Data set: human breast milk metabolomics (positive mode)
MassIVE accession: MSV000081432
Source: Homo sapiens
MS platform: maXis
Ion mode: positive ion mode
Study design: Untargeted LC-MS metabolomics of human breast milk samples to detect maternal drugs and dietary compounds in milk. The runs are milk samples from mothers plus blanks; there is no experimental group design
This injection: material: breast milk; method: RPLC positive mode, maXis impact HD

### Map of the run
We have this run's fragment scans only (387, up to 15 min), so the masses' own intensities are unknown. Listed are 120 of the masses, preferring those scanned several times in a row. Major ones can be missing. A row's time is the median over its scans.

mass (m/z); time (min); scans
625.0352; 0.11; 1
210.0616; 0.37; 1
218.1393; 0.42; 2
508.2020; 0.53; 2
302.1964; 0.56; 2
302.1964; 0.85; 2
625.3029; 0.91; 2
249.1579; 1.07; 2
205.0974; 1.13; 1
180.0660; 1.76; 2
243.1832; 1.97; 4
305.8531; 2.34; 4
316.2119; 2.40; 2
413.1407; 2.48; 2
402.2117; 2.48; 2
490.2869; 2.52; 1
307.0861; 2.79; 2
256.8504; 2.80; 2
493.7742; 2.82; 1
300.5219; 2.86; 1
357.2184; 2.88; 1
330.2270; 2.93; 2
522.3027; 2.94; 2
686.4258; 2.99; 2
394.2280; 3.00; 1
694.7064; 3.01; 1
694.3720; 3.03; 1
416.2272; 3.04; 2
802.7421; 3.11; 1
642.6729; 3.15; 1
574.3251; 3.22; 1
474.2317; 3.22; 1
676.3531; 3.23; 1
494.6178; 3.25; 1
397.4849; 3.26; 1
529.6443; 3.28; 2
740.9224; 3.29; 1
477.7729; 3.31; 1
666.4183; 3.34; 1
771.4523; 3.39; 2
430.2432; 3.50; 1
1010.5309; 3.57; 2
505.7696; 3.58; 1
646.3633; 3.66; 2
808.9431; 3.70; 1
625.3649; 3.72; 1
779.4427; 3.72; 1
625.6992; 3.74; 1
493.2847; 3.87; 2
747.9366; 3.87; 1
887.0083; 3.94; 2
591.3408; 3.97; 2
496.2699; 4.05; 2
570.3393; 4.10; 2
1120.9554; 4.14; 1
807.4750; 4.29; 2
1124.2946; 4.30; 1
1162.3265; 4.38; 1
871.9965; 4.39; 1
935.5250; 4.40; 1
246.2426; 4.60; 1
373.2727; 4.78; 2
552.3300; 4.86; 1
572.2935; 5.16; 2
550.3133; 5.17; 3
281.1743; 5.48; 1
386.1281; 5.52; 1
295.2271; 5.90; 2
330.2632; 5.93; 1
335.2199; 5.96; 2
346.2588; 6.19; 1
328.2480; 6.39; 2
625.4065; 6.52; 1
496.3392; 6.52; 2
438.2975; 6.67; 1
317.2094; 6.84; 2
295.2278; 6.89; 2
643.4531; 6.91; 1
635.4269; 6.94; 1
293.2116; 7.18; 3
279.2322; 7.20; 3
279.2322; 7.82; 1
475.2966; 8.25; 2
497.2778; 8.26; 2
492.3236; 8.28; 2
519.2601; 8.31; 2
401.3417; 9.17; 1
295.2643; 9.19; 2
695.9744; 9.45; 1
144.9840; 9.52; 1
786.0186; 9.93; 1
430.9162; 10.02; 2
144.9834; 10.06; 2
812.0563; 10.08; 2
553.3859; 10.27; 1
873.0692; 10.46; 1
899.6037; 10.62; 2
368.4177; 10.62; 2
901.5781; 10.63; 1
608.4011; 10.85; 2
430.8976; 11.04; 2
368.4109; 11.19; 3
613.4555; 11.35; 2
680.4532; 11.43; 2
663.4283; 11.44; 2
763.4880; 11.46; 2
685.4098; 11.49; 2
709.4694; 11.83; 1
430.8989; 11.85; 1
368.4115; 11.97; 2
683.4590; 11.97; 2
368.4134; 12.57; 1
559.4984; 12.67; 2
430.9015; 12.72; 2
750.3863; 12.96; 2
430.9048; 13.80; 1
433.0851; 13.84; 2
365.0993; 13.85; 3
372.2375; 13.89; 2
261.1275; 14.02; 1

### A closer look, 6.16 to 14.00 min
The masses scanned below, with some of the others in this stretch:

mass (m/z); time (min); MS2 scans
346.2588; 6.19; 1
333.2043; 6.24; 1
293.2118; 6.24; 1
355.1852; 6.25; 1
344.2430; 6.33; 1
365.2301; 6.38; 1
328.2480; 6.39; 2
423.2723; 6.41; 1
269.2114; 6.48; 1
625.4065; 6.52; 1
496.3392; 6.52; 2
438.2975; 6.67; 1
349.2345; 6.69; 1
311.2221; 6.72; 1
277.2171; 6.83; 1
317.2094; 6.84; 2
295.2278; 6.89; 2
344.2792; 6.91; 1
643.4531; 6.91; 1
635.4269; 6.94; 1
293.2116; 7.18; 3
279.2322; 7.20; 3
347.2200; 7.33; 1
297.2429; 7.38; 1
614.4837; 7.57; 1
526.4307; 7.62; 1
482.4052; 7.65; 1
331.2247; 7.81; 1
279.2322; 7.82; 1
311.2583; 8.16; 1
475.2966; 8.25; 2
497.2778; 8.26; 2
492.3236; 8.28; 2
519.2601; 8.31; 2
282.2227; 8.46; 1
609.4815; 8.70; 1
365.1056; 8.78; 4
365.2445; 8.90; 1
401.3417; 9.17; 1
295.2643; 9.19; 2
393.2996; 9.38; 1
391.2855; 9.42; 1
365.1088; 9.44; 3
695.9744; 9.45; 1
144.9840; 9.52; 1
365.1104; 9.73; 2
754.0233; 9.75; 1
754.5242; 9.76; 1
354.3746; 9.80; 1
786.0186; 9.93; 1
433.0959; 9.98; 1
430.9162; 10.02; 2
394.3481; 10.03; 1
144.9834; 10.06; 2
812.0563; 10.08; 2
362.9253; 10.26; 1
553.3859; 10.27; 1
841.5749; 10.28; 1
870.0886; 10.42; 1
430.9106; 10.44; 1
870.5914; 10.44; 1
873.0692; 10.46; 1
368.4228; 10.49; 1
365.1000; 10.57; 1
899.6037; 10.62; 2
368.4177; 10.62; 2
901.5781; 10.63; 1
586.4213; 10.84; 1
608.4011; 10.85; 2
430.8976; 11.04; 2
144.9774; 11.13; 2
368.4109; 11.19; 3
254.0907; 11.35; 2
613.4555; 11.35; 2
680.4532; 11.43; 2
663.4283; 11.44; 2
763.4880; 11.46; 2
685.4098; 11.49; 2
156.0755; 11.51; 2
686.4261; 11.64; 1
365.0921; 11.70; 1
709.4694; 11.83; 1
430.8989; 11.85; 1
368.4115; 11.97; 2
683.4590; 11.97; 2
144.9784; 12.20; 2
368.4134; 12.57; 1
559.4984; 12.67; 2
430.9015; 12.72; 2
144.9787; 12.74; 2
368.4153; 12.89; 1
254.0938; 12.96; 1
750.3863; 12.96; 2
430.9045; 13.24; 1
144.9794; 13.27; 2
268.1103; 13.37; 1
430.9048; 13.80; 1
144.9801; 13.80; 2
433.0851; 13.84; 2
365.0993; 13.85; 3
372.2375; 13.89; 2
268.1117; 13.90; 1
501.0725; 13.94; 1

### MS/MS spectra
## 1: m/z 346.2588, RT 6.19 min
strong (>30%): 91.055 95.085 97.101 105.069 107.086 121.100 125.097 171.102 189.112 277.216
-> Best ion formula, uncertain: C18H36NO5+. Estimated probability 0.77.
Peak formulas, by exact mass: 189.112 C9H17O4+ | 171.102 C9H15O3+ | 125.097 C8H13O+ | 121.100 C9H13+ | 107.086 C8H11+ | 105.069 C8H9+ | 97.101 C7H13+ | 95.085 C7H11+ | 91.055 C7H7+

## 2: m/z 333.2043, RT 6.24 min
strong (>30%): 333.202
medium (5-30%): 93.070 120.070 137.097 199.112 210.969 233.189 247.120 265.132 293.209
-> Composition C18H30NaO4+; not identified further. Another ion of the same compound would help confirm this.

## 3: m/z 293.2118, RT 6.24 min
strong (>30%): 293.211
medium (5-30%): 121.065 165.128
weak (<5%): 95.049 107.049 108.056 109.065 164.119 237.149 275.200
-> Composition C18H29O3+; not identified further. Estimated probability 0.99.
Peak formulas, by exact mass: 293.211 C18H29O3+ precursor | 275.200 C18H27O2+ | 237.149 C14H21O3+ | 165.128 C11H17O+ | 121.065 C8H9O+ | 109.065 C7H9O+ | 107.049 C7H7O+ | 95.049 C6H7O+

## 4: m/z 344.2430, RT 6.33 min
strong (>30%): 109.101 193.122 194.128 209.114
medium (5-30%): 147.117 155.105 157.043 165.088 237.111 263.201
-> Best ion formula, uncertain: C18H34NO5+. This spectrum alone may not be enough to confirm it. Much of the strong signal is not assigned to this ion.

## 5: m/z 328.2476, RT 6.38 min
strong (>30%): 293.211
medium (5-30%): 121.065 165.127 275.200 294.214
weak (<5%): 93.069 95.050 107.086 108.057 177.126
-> Ion C18H34NO4+, likely [M+NH4]+ of C18H30O4; structure open. Estimated probability 0.97.
Peak formulas, by exact mass: 293.211 C18H29O3+ | 275.200 C18H27O2+ | 177.126 C12H17O+ | 165.127 C11H17O+ | 121.065 C8H9O+ | 107.086 C8H11+ | 93.069 C7H9+

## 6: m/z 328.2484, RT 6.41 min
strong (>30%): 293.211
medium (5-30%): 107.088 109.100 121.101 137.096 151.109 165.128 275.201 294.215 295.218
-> Ion C18H34NO4+, likely [M+NH4]+ of C18H30O4; structure open. Estimated probability 0.93.
Peak formulas, by exact mass: 293.211 C18H29O3+ | 275.201 C18H27O2+ | 165.128 C11H17O+ | 137.096 C9H13O+ | 121.101 C9H13+ | 109.100 C8H13+

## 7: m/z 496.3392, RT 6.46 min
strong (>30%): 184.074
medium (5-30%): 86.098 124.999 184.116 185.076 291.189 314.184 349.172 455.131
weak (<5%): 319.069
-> Composition C24H51NO7P+; not identified further. Estimated probability 0.95. Likely class: Glycerophospholipids.
Peak formulas, by exact mass: 184.074 C5H15NO4P+ | 124.999 C2H6O4P+ | 86.098 C5H12N+

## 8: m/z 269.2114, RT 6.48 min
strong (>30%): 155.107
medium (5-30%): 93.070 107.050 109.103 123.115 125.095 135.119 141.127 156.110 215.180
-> Best ion formula, uncertain: C16H29O3+. Estimated probability 0.52.
Peak formulas, by exact mass: 215.180 C16H23+ | 155.107 C9H15O2+ | 141.127 C9H17O+ | 125.095 C8H13O+ | 107.050 C7H7O+ | 93.070 C7H9+
Ranked candidates for C16H28O3 [M+H]+: (3-methyl-2-oxaspiro[4.5]decan-1-yl) 2,2-dimethylbutanoate, CCC(C)(C)C(=O)OC1OC(C)CC12CCCCC2: 8% | Trichobisabolin D, CC(=O)OC(C)CCCC(C)C1C=CC(C)(O)CC1: 6% | none of these: 86%

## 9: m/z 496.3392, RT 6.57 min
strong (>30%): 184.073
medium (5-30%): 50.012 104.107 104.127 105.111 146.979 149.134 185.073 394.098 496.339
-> Best ion formula, uncertain: C24H51NO7P+. Estimated probability 0.84.
Peak formulas, by exact mass: 496.339 C24H51NO7P+ precursor | 184.073 C5H15NO4P+ | 149.134 C11H17+ | 104.107 C5H14NO+

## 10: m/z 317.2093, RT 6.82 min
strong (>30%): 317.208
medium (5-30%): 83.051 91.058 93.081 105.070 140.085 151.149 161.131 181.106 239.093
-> Composition C18H30NaO3+; not identified further. Another ion of the same compound would help confirm this.

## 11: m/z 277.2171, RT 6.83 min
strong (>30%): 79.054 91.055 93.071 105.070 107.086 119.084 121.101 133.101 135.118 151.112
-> Composition C18H29O2+; not identified further. Estimated probability 1.00.
Peak formulas, by exact mass: 151.112 C10H15O+ | 135.118 C10H15+ | 133.101 C10H13+ | 121.101 C9H13+ | 119.084 C9H11+ | 107.086 C8H11+ | 105.070 C8H9+ | 93.071 C7H9+ | 91.055 C7H7+ | 79.054 C6H7+

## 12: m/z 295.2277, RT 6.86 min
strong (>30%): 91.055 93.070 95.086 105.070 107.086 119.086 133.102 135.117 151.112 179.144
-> Ion C18H31O3+, likely [M+H]+ of C18H30O3; structure open. Estimated probability 0.80.
Peak formulas, by exact mass: 179.144 C12H19O+ | 151.112 C10H15O+ | 135.117 C10H15+ | 133.102 C10H13+ | 119.086 C9H11+ | 107.086 C8H11+ | 105.070 C8H9+ | 95.086 C7H11+ | 93.070 C7H9+ | 91.055 C7H7+

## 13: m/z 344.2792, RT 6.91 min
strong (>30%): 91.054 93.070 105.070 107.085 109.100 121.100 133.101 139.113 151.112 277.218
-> Best ion formula, uncertain: C19H38NO4+. Estimated probability 0.53.
Peak formulas, by exact mass: 277.218 C18H29O2+ | 151.112 C10H15O+ | 139.113 C9H15O+ | 133.101 C10H13+ | 121.100 C9H13+ | 109.100 C8H13+ | 107.085 C8H11+ | 105.070 C8H9+ | 93.070 C7H9+ | 91.054 C7H7+

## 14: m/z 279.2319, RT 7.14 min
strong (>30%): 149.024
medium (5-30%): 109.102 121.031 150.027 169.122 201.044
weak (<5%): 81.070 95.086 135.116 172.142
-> Best ion formula, uncertain: C18H31O2+. This scan alone may not settle the call. Much of the strong signal is not assigned to this ion.

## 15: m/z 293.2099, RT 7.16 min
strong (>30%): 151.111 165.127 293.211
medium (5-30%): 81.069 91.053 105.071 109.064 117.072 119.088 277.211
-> Best ion formula, uncertain: C18H29O3+. This scan alone may not settle the call.

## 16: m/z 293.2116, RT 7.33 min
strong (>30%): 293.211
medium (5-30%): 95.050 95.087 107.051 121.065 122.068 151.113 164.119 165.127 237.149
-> Composition C18H29O3+; not identified further.

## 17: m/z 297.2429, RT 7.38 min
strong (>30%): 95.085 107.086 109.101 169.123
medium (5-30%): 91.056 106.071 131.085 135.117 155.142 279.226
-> Composition C18H33O3+; not identified further. Estimated probability 0.97.
Peak formulas, by exact mass: 169.123 C10H17O2+ | 135.117 C10H15+ | 131.085 C10H11+ | 109.101 C8H13+ | 107.086 C8H11+ | 95.085 C7H11+ | 91.056 C7H7+

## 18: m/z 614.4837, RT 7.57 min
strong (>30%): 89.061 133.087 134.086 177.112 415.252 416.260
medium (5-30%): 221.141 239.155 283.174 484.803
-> Best ion formula, uncertain: C31H68NO10+.

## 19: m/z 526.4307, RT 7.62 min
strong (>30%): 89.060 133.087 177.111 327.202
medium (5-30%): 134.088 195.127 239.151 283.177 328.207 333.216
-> Ion C27H60NO8+, likely [M+NH4]+ of C27H56O8; structure open. This scan alone may not settle the call. Estimated probability 0.92.
Peak formulas, by exact mass: 327.202 C14H31O8+ | 283.177 C12H27O7+ | 239.151 C10H23O6+
Ranked candidates for C27H56O8 [M+NH4]+: CCCCCCCCCCCCCOCCOCCOCCOCCOCCOCCOCCO: 15% | CCCCCCCCCCCC(C)OCCOCCOCCOCCOCCOCCOCCO (in silico): 8% | none of these: 77%

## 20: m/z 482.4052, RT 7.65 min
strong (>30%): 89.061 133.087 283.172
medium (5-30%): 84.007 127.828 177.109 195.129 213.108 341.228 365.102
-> Best ion formula, uncertain: C25H56NO7+. This spectrum alone may not be enough to confirm it. Estimated probability 0.67.
Ranked candidates for C25H52O7 [M+NH4]+: CCCCCCCCCCCCCOCCOCCOCCOCCOCCOCCO: 16% | CCCCCCCCCCCC(C)OCCOCCOCCOCCOCCOCCO (in silico): 3% | none of these: 81%

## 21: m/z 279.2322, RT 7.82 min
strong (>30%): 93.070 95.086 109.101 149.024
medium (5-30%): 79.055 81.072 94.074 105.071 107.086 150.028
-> Composition C18H31O2+; not identified further. Much of the strong signal is not assigned to this ion.

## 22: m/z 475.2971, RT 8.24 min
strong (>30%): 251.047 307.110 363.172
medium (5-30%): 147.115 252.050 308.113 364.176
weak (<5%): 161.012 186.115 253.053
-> Ion C28H44O4P+, likely [M+H]+ of C28H43O4P; structure open. This scan alone may not settle the call. Estimated probability 0.83.
Peak formulas, by exact mass: 363.172 C20H28O4P+ | 307.110 C16H20O4P+

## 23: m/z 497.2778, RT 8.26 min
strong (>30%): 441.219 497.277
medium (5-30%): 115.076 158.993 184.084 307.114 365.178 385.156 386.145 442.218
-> Elutes with scan 22, and together they fit one molecule, C28H43O4P, as [M+H]+ there and [M+Na]+ here. Tentatively bis(2,4-ditert-butylphenyl) hydrogen phosphate, CC(C)(C)c1ccc(OP(=O)(O)Oc2ccc(C(C)(C)C)cc2C(C)(C)C)c(C(C)(C)C)c1 (C28H43O4P, [M+Na]+). Estimated probability 0.54. Likely class: Organic phosphoric acids and derivatives. Another ion of the same compound would help confirm this.
Peak formulas, by exact mass: 497.277 C28H43NaO4P+ precursor | 441.219 C24H35NaO4P+ | 385.156 C20H27NaO4P+

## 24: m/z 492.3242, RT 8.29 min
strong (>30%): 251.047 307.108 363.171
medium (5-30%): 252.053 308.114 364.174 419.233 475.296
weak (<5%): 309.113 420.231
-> Elutes with scan 23, and the two masses fit one molecule, C28H43O4P, as [M+Na]+ there and [M+NH4]+ here. Tentatively bis(2,4-ditert-butylphenyl) hydrogen phosphate, CC(C)(C)c1ccc(OP(=O)(O)Oc2ccc(C(C)(C)C)cc2C(C)(C)C)c(C(C)(C)C)c1 (C28H43O4P, [M+NH4]+). Estimated probability 0.61. Likely class: Organic phosphoric acids and derivatives.
Peak formulas, by exact mass: 475.296 C28H44O4P+ | 420.231 C23H35NO4P+ | 419.233 C24H36O4P+ | 363.171 C20H28O4P+ | 307.108 C16H20O4P+
Ranked candidates for C28H43O4P [M+NH4]+: bis(2,4-ditert-butylphenyl) hydrogen phosphate, CC(C)(C)c1ccc(OP(=O)(O)Oc2ccc(C(C)(C)C)cc2C(C)(C)C)c(C(C)(C)C)c1: 61% | bis(2,6-ditert-butylphenyl) hydrogen phosphate, CC(C)(C)c1cccc(C(C)(C)C)c1OP(=O)(O)Oc1c(C(C)(C)C)cccc1C(C)(C)C: 4% | bis(3,5-ditert-butylphenyl) hydrogen phosphate, CC(C)(C)c1cc(OP(=O)(O)Oc2cc(C(C)(C)C)cc(C(C)(C)C)c2)cc(C(C)(C)C)c1: 3% | none of these: 32%

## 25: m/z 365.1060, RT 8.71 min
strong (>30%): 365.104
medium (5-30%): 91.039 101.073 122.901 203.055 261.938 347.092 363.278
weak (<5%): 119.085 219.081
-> Best ion formula, uncertain: C12H22NaO11+.

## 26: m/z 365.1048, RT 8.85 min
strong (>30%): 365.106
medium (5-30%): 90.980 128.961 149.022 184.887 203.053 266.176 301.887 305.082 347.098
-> Best ion formula, uncertain: C12H22NaO11+.

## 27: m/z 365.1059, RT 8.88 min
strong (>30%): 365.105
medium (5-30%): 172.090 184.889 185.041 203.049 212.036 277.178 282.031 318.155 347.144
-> Best ion formula, uncertain: C12H22NaO11+. This scan alone may not settle the call.

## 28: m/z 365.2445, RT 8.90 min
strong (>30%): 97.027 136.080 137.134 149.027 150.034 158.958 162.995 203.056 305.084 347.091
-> Composition C23H34NaO2+; not identified further. Another ion of the same compound would help confirm this.

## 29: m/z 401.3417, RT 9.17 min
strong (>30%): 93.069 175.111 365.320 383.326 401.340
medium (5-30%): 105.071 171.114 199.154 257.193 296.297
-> Composition C27H45O2+; not identified further.

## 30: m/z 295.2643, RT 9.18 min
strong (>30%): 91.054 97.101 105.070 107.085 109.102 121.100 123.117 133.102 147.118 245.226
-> Ion C19H35O2+, likely [M+H]+ of C19H34O2; structure open. Estimated probability 0.81. Likely class: Fatty Acyls.
Peak formulas, by exact mass: 245.226 C18H29+ | 147.118 C11H15+ | 133.102 C10H13+ | 123.117 C9H15+ | 121.100 C9H13+ | 109.102 C8H13+ | 107.085 C8H11+ | 105.070 C8H9+ | 97.101 C7H13+ | 91.054 C7H7+

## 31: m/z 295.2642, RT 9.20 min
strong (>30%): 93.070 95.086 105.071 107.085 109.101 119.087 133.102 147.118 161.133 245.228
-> Composition C19H35O2+; not identified further. Estimated probability 1.00. Likely class: Fatty Acyls.
Peak formulas, by exact mass: 245.228 C18H29+ | 161.133 C12H17+ | 147.118 C11H15+ | 133.102 C10H13+ | 119.087 C9H11+ | 109.101 C8H13+ | 107.085 C8H11+ | 105.071 C8H9+ | 95.086 C7H11+ | 93.070 C7H9+

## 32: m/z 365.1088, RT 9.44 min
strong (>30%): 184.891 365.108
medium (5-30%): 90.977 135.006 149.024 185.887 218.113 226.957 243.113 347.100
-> Neutral losses: H2O to 347.100.

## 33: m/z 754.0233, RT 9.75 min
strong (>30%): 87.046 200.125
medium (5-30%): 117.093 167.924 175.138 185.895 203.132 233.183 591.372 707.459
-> Fragments with one fitting formula: 117.093 C6H13O2+, 87.046 C4H7O2+.

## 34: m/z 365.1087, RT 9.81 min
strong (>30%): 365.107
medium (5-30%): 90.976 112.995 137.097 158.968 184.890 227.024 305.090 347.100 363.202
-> Best ion formula, uncertain: C12H22NaO11+. This scan alone may not settle the call.

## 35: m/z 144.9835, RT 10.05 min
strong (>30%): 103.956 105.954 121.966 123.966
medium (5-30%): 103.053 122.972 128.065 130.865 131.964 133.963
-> Reads as inorganic or metal-containing ion. Estimated probability 0.80.

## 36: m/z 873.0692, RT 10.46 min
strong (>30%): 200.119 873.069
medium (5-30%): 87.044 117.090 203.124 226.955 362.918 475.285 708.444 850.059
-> Fragments with one fitting formula: 87.044 C4H7O2+.

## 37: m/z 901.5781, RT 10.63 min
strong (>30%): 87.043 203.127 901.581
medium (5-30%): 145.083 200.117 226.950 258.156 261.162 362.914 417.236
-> Fragments with one fitting formula: 87.043 C4H7O2+.

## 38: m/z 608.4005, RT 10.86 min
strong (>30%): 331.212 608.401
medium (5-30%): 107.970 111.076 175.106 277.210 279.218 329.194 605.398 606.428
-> No confident match or formula.

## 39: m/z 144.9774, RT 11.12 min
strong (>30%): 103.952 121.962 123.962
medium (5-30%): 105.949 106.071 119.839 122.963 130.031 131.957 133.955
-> Reads as inorganic or metal-containing ion. Estimated probability 0.80.

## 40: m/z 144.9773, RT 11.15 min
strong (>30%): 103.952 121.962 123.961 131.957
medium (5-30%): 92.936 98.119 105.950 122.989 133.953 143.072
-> Reads as inorganic or metal-containing ion. Estimated probability 0.80.

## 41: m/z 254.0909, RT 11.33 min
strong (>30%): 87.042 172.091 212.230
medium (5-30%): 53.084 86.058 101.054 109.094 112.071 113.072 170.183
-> Neutral losses: C2H8NO4P to 113.072. Fragments with one fitting formula: 113.072 C5H9N2O+.

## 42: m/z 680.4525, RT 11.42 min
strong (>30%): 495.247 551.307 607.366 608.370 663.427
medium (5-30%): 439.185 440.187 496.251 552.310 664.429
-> Neutral losses: NH3 to 663.427. Ranked ion formulas (unconfirmed): C36H62N3O9+ 0.15.

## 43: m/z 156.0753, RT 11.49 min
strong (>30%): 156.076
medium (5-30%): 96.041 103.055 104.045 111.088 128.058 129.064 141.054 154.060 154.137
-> Neutral losses: HCN to 129.064.

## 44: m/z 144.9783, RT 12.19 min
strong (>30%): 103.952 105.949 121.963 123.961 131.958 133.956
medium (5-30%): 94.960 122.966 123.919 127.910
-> Reads as inorganic or metal-containing ion. Estimated probability 0.80.

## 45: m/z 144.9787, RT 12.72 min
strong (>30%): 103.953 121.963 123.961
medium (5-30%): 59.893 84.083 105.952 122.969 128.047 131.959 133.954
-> Reads as inorganic or metal-containing ion. Estimated probability 0.80.

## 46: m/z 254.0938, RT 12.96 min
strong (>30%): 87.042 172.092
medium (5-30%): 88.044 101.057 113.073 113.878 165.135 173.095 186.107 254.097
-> Neutral losses: C2H8NO4P to 113.073.

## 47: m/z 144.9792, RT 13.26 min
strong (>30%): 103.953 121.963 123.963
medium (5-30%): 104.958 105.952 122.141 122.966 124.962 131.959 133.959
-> Reads as inorganic or metal-containing ion. Estimated probability 0.80.

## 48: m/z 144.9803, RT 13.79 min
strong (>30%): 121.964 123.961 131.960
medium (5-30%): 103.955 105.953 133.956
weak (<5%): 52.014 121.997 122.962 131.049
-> Reads as inorganic or metal-containing ion. Estimated probability 0.80.

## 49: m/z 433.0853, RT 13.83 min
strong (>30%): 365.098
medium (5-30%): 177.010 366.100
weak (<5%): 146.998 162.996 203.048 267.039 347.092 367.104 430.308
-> Ranked ion formulas (unconfirmed): C21H18N2NaO5S+ 0.14.

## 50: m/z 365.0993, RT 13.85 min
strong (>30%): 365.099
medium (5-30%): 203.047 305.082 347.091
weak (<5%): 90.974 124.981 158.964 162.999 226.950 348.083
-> Best ion formula, uncertain: C19H18NaO6+.

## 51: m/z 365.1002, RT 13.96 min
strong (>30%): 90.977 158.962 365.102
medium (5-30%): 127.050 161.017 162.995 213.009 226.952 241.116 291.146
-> Unassigned.

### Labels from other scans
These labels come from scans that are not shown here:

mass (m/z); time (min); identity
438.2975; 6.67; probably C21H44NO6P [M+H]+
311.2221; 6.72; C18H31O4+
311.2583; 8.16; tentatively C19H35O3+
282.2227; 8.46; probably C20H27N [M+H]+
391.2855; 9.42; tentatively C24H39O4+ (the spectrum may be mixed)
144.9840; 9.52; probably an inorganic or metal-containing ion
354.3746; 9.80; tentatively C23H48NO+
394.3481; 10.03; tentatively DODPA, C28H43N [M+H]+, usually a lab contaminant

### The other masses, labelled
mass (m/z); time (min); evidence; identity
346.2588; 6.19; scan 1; tentatively C18H36NO5+
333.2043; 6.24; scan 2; probably C18H30NaO4+
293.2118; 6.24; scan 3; C18H29O3+
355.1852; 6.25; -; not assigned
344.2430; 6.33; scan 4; tentatively C18H34NO5+ (the spectrum may be mixed)
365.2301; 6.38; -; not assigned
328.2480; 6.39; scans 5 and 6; probably C18H30O4 [M+NH4]+
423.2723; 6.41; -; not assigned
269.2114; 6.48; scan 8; tentatively C16H29O3+
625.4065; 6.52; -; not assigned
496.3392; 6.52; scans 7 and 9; C24H51NO7P+
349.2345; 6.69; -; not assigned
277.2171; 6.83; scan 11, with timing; probably [M+H-H2O]+ of the molecule that gives 295.2278 (C18H30O3)
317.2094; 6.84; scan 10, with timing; probably [M+Na]+ of the molecule that gives 295.2278 (C18H30O3)
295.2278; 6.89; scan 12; probably C18H30O3 [M+H]+
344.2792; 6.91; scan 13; tentatively C19H38NO4+
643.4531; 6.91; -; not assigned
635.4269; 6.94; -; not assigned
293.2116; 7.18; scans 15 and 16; tentatively C18H29O3+
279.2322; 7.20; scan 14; tentatively C18H31O2+ (the spectrum may be mixed)
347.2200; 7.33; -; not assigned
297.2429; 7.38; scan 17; C18H33O3+
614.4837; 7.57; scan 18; tentatively C31H68NO10+
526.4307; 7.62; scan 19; probably C27H56O8 [M+NH4]+
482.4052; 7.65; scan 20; tentatively C25H56NO7+
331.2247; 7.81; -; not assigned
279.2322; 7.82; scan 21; probably C18H31O2+ (the spectrum may be mixed)
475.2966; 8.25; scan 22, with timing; probably [M+H]+ of the molecule that gives 492.3236 (C28H43O4P), usually a lab contaminant
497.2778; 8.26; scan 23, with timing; probably [M+Na]+ of the molecule that gives 492.3236 (C28H43O4P), usually a lab contaminant
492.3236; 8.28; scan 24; tentatively bis(2,4-ditert-butylphenyl) hydrogen phosphate, C28H43O4P [M+NH4]+, usually a lab contaminant
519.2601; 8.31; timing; probably [M+2Na-H]+ of the molecule that gives 492.3236 (C28H43O4P), usually a lab contaminant
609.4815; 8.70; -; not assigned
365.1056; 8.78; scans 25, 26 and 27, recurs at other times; tentatively C12H22NaO11+ (perhaps background, or a peak's tail)
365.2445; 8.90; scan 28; probably C23H34NaO2+
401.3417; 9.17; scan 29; probably C27H45O2+
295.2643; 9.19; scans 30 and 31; probably C19H34O2 [M+H]+
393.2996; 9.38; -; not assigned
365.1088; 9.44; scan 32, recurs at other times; not assigned (perhaps background, or a peak's tail)
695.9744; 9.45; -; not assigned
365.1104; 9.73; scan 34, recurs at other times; tentatively C12H22NaO11+ (perhaps background, or a peak's tail)
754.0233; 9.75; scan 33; not assigned
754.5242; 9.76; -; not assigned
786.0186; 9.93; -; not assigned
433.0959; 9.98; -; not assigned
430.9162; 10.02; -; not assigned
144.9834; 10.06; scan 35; probably an inorganic or metal-containing ion
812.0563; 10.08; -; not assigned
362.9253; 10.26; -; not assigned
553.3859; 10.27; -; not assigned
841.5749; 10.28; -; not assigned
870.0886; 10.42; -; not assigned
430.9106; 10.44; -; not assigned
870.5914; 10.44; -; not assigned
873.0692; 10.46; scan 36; not assigned
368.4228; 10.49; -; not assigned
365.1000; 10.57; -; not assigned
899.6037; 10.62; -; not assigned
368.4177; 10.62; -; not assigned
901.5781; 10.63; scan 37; not assigned
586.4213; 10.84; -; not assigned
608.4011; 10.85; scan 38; not assigned
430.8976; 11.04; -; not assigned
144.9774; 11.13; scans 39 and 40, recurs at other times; probably an inorganic or metal-containing ion (perhaps background, or a peak's tail)
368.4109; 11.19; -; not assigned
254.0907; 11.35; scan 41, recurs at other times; not assigned (perhaps background, or a peak's tail)
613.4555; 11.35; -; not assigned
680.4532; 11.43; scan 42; not assigned
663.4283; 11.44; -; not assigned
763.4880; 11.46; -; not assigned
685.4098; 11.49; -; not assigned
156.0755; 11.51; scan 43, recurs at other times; not assigned (perhaps background, or a peak's tail)
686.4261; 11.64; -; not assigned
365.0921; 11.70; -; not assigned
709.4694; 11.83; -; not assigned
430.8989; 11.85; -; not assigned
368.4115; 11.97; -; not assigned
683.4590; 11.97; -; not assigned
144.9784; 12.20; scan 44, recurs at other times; probably an inorganic or metal-containing ion (perhaps background, or a peak's tail)
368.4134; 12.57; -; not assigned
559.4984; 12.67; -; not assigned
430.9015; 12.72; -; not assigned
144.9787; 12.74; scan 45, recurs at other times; probably an inorganic or metal-containing ion (perhaps background, or a peak's tail)
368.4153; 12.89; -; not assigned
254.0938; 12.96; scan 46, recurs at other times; not assigned (perhaps background, or a peak's tail)
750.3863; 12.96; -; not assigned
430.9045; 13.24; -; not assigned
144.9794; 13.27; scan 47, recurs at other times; probably an inorganic or metal-containing ion (perhaps background, or a peak's tail)
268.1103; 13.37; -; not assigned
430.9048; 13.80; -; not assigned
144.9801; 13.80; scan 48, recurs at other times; probably an inorganic or metal-containing ion (perhaps background, or a peak's tail)
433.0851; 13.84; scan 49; not assigned
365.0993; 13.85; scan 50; tentatively C19H18NaO6+
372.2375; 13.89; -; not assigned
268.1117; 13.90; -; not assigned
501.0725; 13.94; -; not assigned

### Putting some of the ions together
- At 6.89 min, 3 masses probably come from one molecule, C18H30O3: 295.2278 [M+H]+, 317.2094 [M+Na]+ and 277.2171 [M+H-H2O]+.
- At 8.28 min, 4 masses probably come from one molecule, tentatively bis(2,4-ditert-butylphenyl) hydrogen phosphate (C28H43O4P), usually a lab contaminant: 492.3236 [M+NH4]+, 475.2966 [M+H]+, 497.2778 [M+Na]+ and 519.2601 [M+2Na-H]+.